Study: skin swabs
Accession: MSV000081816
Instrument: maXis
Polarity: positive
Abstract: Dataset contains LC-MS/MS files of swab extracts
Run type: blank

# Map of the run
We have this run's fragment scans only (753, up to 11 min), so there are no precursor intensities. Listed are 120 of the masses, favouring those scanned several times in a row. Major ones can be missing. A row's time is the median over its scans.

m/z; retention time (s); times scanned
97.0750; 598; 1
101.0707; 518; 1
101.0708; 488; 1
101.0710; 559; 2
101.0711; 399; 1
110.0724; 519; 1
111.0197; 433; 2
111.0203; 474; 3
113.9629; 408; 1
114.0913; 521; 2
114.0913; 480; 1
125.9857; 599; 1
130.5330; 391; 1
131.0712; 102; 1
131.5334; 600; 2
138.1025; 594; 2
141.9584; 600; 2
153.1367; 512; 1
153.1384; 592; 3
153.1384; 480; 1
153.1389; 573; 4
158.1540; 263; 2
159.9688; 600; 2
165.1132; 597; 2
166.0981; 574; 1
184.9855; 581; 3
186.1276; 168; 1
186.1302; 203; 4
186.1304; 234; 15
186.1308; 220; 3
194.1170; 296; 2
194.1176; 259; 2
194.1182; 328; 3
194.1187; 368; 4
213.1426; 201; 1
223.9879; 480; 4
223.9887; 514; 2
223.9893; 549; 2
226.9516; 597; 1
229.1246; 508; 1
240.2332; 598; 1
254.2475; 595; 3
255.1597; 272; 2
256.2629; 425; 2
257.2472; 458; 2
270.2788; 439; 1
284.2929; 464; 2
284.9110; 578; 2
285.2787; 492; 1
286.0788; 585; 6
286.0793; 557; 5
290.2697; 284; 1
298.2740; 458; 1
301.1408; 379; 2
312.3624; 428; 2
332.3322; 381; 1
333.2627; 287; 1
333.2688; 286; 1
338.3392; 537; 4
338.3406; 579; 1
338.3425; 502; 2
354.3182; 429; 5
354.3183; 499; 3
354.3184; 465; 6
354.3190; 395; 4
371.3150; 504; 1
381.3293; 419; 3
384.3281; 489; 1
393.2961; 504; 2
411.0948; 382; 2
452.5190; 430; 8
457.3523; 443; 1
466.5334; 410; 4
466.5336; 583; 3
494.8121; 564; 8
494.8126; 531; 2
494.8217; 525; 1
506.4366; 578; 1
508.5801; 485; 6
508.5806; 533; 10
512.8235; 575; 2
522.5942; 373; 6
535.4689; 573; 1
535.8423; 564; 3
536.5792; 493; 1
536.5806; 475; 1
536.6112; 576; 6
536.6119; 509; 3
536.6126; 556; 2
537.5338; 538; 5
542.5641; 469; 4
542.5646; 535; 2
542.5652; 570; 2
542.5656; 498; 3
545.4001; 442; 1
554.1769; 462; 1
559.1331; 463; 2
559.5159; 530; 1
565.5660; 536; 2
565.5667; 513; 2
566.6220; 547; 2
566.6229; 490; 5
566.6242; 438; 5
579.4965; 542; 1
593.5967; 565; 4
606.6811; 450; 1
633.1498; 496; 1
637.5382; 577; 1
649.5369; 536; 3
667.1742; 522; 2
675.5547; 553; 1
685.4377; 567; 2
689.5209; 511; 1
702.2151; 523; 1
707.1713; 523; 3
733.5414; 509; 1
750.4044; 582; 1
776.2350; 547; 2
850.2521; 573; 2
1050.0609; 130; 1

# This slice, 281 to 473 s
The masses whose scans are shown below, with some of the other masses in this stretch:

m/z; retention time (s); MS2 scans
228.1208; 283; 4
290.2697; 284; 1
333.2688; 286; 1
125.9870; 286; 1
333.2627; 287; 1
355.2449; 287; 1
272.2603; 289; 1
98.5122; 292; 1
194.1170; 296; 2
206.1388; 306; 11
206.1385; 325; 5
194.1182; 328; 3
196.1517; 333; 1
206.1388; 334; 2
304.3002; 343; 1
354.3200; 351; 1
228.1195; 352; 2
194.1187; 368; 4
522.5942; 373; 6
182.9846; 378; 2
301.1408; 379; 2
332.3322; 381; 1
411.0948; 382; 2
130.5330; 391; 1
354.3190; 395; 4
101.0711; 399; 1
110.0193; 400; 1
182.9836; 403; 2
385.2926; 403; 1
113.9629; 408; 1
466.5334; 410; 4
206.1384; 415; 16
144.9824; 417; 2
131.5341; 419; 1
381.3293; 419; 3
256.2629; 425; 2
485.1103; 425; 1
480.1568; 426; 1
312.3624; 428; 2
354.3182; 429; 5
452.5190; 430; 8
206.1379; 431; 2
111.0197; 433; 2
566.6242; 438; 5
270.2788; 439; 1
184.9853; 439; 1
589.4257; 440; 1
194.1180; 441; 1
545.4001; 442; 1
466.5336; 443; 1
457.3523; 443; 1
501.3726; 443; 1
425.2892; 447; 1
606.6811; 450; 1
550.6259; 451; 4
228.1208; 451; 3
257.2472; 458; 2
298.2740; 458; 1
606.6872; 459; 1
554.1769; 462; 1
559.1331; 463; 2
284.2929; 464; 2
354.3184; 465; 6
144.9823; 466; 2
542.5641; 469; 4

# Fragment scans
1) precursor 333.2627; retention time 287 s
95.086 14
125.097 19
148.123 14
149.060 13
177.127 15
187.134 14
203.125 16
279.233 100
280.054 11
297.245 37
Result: Ion C18H37O5+, likely [M+H]+ of C18H36O5; structure open. Confidence 0.76.
Annotated peaks:
- 95.086 = C7H11+
- 125.097 = C8H13O+
- 177.127 = C12H17O+
- 187.134 = C10H19O3+
- 203.125 = C10H19O4+
- 279.233 = C18H31O2+ loss of 3 H2O
- 297.245 = C18H33O3+ loss of 2 H2O
Structure candidates for C18H36O5 [M+H]+, most likely first:
- 9,10,13-trihydroxystearic acid, CCCCCC(O)CCC(O)C(O)CCCCCCCC(=O)O: 0.11
- 9,10,12-trihydroxyoctadecanoic acid, CCCCCCC(O)CC(O)C(O)CCCCCCCC(=O)O: 0.08
- Isophloionolic acid, O=C(O)CCCCCCCC(O)C(O)CCCCCCCCO: 0.07
- 11,12,13-trihydroxyoctadecanoic acid, CCCCCC(O)C(O)C(O)CCCCCCCCCC(=O)O: 0.05
- other: 0.69

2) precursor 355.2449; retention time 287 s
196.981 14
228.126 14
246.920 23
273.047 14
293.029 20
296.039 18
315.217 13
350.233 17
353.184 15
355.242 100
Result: Appears at about the same time as scan 1, and the two masses fit one molecule, C18H36O5, as [M+H]+ there and [M+Na]+ here. So this ion is probably C18H36NaO5+.

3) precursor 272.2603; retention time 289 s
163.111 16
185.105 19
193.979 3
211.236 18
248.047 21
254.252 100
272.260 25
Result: Best ion formula, uncertain: C16H34NO2+. A better scan would help confirm this.

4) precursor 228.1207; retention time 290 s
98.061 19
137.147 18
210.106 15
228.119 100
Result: Ion formula C9H19NNaO4+; adduct and structure open. This ion alone may not settle the call.

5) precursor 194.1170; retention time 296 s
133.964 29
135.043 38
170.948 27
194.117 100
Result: Best ion formula, uncertain: C11H16NO2+.

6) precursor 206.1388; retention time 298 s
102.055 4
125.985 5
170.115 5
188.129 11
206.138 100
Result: [M+H]+ of C9H19NO4; best candidate, uncertain: Dexpanthenol, CC(C)(CO)C(O)C(=O)NCCCO. A better scan would help confirm this. Confidence 0.52.
Annotated peaks:
- 102.055 = C4H8NO2+
- 188.129 = C9H18NO3+ loss of H2O
- 206.138 = C9H20NO4+ (precursor)
Structure candidates for C9H19NO4 [M+H]+, most likely first:
- Dexpanthenol, CC(C)(CO)C(O)C(=O)NCCCO: 0.52
- other: 0.48

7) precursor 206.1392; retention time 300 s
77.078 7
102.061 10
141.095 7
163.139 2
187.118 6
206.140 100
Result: Best ion formula, uncertain: C9H20NO4+. A better scan would help confirm this.

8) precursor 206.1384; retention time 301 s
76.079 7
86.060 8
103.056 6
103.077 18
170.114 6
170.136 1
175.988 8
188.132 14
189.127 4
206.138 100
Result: [M+H]+ of C9H19NO4; best candidate, uncertain: Dexpanthenol, CC(C)(CO)C(O)C(=O)NCCCO.

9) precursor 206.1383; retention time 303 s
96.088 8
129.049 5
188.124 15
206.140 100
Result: Ion formula C9H20NO4+; adduct and structure open. A better scan would help confirm this.

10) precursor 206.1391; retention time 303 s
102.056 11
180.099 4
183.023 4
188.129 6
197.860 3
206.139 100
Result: Ion C9H20NO4+, likely [M+H]+ of C9H19NO4; structure open. Confidence 0.90.
Annotated peaks:
- 102.056 = C4H8NO2+
- 188.129 = C9H18NO3+ loss of H2O
- 206.139 = C9H20NO4+ (precursor)
Structure candidates for C9H19NO4 [M+H]+, most likely first:
- Dexpanthenol, CC(C)(CO)C(O)C(=O)NCCCO: 0.28
- other: 0.72

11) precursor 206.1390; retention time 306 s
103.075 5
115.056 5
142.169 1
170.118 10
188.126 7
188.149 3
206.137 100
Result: [M+H]+ of C9H19NO4; best candidate, uncertain: Dexpanthenol, CC(C)(CO)C(O)C(=O)NCCCO. Confidence 0.56.
Annotated peaks:
- 103.075 = C5H11O2+
- 170.118 = C9H16NO2+ loss of 2 H2O
- 188.126 = C9H18NO3+ loss of H2O
- 206.137 = C9H20NO4+ (precursor)
Structure candidates for C9H19NO4 [M+H]+, most likely first:
- Dexpanthenol, CC(C)(CO)C(O)C(=O)NCCCO: 0.56
- 2-(hydroxymethyl)-6-propylpiperidine-3,4,5-triol, CCCC1NC(CO)C(O)C(O)C1O: 0.04
- other: 0.40

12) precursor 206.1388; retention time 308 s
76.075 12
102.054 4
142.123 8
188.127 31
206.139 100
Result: Tentatively Dexpanthenol, CC(C)(CO)C(O)C(=O)NCCCO or a related isomer (C9H19NO4, [M+H]+). Confidence 0.64.
Annotated peaks:
- 76.075 = C3H10NO+
- 102.054 = C4H8NO2+
- 142.123 = C8H16NO+ loss of CH2O2 + H2O
- 188.127 = C9H18NO3+ loss of H2O
- 206.139 = C9H20NO4+ (precursor)
Structure candidates for C9H19NO4 [M+H]+, most likely first:
- Dexpanthenol, CC(C)(CO)C(O)C(=O)NCCCO: 0.32
- other: 0.68

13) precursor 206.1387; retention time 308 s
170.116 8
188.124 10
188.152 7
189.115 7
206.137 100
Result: Best ion formula, uncertain: C9H20NO4+.

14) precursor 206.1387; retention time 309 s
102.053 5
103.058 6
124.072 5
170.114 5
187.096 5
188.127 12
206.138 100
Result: Ion C9H20NO4+, likely [M+H]+ of C9H19NO4; structure open.

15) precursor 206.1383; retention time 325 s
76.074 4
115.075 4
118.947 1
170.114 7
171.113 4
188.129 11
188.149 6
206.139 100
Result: Ion C9H20NO4+, likely [M+H]+ of C9H19NO4; structure open. Confidence 0.97.
Annotated peaks:
- 76.074 = C3H10NO+
- 115.075 = C6H11O2+ loss of C3H9NO2
- 188.129 = C9H18NO3+ loss of H2O
- 206.139 = C9H20NO4+ (precursor)
Structure candidates for C9H19NO4 [M+H]+, most likely first:
- Dexpanthenol, CC(C)(CO)C(O)C(=O)NCCCO: 0.47
- 2-(hydroxymethyl)-6-propylpiperidine-3,4,5-triol, CCCC1NC(CO)C(O)C(O)C1O: 0.05
- 6-(1,3-dihydroxypropan-2-ylamino)hexanoic acid, O=C(O)CCCCCNC(CO)CO: 0.05
- other: 0.43

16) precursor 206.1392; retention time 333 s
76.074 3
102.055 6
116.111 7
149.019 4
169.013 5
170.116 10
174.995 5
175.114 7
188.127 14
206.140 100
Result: [M+H]+ of C9H19NO4; best candidate, uncertain: Dexpanthenol, CC(C)(CO)C(O)C(=O)NCCCO. Confidence 0.56.
Annotated peaks:
- 76.074 = C3H10NO+
- 102.055 = C4H8NO2+
- 170.116 = C9H16NO2+ loss of 2 H2O
- 188.127 = C9H18NO3+ loss of H2O
- 206.140 = C9H20NO4+ (precursor)
Structure candidates for C9H19NO4 [M+H]+, most likely first:
- Dexpanthenol, CC(C)(CO)C(O)C(=O)NCCCO: 0.56
- other: 0.44

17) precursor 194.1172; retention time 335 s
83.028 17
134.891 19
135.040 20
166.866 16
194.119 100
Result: Best ion formula, uncertain: C11H16NO2+. A better scan would help confirm this.

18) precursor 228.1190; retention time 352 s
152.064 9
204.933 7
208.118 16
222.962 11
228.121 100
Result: Ion formula C9H19NNaO4+; adduct and structure open. This ion alone may not settle the call.

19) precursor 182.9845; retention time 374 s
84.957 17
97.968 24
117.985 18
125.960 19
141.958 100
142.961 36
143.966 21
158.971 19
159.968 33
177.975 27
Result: Likely inorganic or metal-containing ion. A better scan would help confirm this. Confidence 0.77.

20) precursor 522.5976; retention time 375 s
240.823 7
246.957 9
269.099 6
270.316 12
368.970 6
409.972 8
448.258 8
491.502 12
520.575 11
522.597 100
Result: Best ion formula, uncertain: C36H76N+.

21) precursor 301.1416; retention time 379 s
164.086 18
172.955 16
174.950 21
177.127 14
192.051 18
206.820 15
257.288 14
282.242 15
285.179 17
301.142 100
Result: Ion formula C16H22NaO4+; adduct and structure open. This ion alone may not settle the call. Much of the strong signal is not assigned to this ion.

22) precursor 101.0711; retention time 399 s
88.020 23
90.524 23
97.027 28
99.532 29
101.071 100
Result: Ion C4H9N2O+, likely [M+H]+ of C4H8N2O; structure open. Much of the strong signal is not assigned to this ion.

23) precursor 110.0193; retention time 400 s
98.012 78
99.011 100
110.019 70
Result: Likely inorganic or metal-containing ion. A better scan would help confirm this. Confidence 0.80.

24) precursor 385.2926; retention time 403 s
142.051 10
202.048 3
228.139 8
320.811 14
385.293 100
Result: Ion formula C20H42NaO5+; adduct and structure open. This ion alone may not settle the call.

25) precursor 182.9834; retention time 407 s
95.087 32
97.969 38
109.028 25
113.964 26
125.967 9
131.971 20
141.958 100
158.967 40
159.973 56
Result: Likely inorganic or metal-containing ion. Confidence 0.80.

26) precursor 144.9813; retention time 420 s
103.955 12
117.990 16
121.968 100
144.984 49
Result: Best ion formula, uncertain: C5H2N2NaS+. A better scan would help confirm this. Much of the strong signal is not assigned to this ion.

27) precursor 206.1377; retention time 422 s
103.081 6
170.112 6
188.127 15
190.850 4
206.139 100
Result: Ion C9H20NO4+, likely [M+H]+ of C9H19NO4; structure open.

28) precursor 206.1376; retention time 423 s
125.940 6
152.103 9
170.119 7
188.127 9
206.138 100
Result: Ion C9H20NO4+, likely [M+H]+ of C9H19NO4; structure open. Confidence 0.88.
Annotated peaks:
- 170.119 = C9H16NO2+ loss of 2 H2O
- 188.127 = C9H18NO3+ loss of H2O
- 206.138 = C9H20NO4+ (precursor)

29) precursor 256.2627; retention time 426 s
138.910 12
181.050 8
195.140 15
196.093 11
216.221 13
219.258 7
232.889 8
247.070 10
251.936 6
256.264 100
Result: Best ion formula, uncertain: C16H34NO+. A better scan would help confirm this.

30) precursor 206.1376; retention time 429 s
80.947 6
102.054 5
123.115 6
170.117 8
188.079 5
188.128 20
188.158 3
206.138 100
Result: [M+H]+ of C9H19NO4, probably Dexpanthenol, CC(C)(CO)C(O)C(=O)NCCCO. Confidence 0.88. Class: Fatty Acyls.
Annotated peaks:
- 102.054 = C4H8NO2+ (piece *C(=O)NCCCO)
- 170.117 = C9H16NO2+ loss of 2 H2O
- 188.128 = C9H18NO3+ loss of H2O
- 206.138 = C9H20NO4+ (precursor)
Structure candidates for C9H19NO4 [M+H]+, most likely first:
- Dexpanthenol, CC(C)(CO)C(O)C(=O)NCCCO: 0.88
- other: 0.12

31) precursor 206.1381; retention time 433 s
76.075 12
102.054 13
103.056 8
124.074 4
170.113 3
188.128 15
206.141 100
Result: [M+H]+ of C9H19NO4, probably Dexpanthenol, CC(C)(CO)C(O)C(=O)NCCCO. Confidence 0.81. Class: Fatty Acyls.
Annotated peaks:
- 76.075 = C3H10NO+
- 102.054 = C4H8NO2+ (piece *C(=O)NCCCO)
- 103.056 = C8H7+
- 124.074 = C7H10NO+
- 188.128 = C9H18NO3+ loss of H2O
- 206.141 = C9H20NO4+ (precursor)
Structure candidates for C9H19NO4 [M+H]+, most likely first:
- Dexpanthenol, CC(C)(CO)C(O)C(=O)NCCCO: 0.81
- other: 0.19

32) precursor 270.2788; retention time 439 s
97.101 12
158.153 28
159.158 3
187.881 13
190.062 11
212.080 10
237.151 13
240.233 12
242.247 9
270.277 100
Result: Best ion formula, uncertain: C17H36NO+. Confidence 0.81.
Annotated peaks:
- 97.101 = C7H13+
- 158.153 = C9H20NO+
- 240.233 = C15H30NO+ loss of C2H6
- 242.247 = C15H32NO+ loss of C2H4
- 270.277 = C17H36NO+ (precursor)
Structure candidates for C17H35NO [M+H]+, most likely first:
- Capsi-amide, CC(=O)NCCCCCCCCCCCCC(C)C: 0.08
- N-octylnonanamide, CCCCCCCCNC(=O)CCCCCCCC: 0.05
- other: 0.87

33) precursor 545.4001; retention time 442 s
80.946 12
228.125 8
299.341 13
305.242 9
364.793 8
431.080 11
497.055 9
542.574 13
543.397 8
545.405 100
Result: Ion formula C28H58NaO8+; adduct and structure open. This ion alone may not settle the call.

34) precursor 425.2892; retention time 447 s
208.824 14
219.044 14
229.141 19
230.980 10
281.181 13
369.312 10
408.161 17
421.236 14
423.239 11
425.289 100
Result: Best ion formula, uncertain: C22H42NaO6+. This ion alone may not settle the call.

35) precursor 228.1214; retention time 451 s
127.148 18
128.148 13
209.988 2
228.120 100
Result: Best ion formula, uncertain: C9H19NNaO4+. This ion alone may not settle the call.

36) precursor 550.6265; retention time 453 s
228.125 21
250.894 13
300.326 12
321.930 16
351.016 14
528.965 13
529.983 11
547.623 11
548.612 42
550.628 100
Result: Best ion formula, uncertain: C38H80N+.

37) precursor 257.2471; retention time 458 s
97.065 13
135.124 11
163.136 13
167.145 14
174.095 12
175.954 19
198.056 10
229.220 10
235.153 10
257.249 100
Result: Ion formula C16H33O2+; adduct and structure open. A better scan would help confirm this.

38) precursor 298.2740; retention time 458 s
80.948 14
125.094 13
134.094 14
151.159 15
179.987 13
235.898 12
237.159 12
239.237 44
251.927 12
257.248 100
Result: Ion formula C18H36NO2+; adduct and structure open. Confidence 0.91.
Annotated peaks:
- 125.094 = C8H13O+
- 239.237 = C16H31O+ loss of C2H5NO
- 257.248 = C16H33O2+ loss of C2H3N

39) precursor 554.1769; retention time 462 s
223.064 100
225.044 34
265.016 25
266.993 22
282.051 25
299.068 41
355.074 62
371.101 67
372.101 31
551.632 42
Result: No confident formula. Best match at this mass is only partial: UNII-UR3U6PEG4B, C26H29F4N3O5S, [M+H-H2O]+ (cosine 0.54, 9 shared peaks).

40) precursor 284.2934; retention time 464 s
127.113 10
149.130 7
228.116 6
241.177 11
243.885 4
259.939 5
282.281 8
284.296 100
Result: Best ion formula, uncertain: C18H38NO+.

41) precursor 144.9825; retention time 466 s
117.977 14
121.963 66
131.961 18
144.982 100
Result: Best ion formula, uncertain: C5H2N2NaS+. A better scan would help confirm this.

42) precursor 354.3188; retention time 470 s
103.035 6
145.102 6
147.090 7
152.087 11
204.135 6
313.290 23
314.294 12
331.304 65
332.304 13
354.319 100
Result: No confident formula. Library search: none.

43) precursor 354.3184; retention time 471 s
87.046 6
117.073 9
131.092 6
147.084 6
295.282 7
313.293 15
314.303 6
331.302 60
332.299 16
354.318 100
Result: No confident formula. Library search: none.

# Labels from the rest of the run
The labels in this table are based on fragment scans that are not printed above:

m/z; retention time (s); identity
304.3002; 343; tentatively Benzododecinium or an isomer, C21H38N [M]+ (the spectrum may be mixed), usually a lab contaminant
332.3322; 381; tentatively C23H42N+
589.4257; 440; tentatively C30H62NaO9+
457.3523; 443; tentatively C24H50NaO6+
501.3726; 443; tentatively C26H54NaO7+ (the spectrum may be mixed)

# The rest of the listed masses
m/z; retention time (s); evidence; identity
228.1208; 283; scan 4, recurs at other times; probably C9H19NNaO4+ (perhaps background, or a peak's tail)
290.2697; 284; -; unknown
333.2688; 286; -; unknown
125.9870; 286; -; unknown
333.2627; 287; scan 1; probably C18H36O5 [M+H]+
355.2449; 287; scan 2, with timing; probably [M+Na]+ of the molecule that gives 333.2627 (C18H36O5)
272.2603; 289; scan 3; tentatively C16H34NO2+
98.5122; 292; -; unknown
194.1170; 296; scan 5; tentatively C11H16NO2+
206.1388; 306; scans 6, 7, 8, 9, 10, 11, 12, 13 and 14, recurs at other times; tentatively Dexpanthenol, C9H19NO4 [M+H]+ (perhaps background, or a peak's tail)
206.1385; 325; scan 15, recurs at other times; probably C9H19NO4 [M+H]+ (perhaps background, or a peak's tail)
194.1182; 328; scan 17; tentatively C11H16NO2+
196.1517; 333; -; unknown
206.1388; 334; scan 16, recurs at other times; tentatively Dexpanthenol, C9H19NO4 [M+H]+ (perhaps background, or a peak's tail)
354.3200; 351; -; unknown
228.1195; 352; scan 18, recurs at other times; probably C9H19NNaO4+ (perhaps background, or a peak's tail)
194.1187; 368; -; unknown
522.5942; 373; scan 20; tentatively C36H76N+
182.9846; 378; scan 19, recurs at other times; probably an inorganic or metal-containing ion (perhaps background, or a peak's tail)
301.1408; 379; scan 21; probably C16H22NaO4+ (the spectrum may be mixed)
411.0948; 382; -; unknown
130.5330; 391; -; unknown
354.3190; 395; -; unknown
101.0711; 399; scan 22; probably C4H8N2O [M+H]+ (the spectrum may be mixed)
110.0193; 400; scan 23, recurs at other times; probably an inorganic or metal-containing ion (perhaps background, or a peak's tail)
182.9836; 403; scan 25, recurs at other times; probably an inorganic or metal-containing ion (perhaps background, or a peak's tail)
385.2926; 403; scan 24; probably C20H42NaO5+
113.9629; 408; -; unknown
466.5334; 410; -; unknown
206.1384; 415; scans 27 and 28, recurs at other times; probably C9H19NO4 [M+H]+ (perhaps background, or a peak's tail)
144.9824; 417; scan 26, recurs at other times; tentatively C5H2N2NaS+ (the spectrum may be mixed) (perhaps background, or a peak's tail)
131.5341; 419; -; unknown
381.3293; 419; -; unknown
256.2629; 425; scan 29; tentatively C16H34NO+
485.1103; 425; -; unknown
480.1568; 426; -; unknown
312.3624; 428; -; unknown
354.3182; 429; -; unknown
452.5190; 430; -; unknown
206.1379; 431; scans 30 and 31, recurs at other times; likely Dexpanthenol, C9H19NO4 [M+H]+ (perhaps background, or a peak's tail)
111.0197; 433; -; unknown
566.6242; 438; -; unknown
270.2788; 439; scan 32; tentatively C17H36NO+
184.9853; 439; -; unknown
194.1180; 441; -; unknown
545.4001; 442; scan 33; probably C28H58NaO8+
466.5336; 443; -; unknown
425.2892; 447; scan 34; tentatively C22H42NaO6+
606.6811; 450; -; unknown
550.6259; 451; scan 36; tentatively C38H80N+
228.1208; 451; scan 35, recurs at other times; tentatively C9H19NNaO4+ (perhaps background, or a peak's tail)
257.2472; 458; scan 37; probably C16H33O2+
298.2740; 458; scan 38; C18H36NO2+
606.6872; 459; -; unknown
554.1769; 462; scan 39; unknown
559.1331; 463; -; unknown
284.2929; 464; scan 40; tentatively C18H38NO+
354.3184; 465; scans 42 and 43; unknown
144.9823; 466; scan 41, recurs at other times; tentatively C5H2N2NaS+ (perhaps background, or a peak's tail)
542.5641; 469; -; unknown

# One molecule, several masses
- At 287 s, 2 masses probably come from one molecule, C18H36O5: 333.2627 [M+H]+ and 355.2449 [M+Na]+.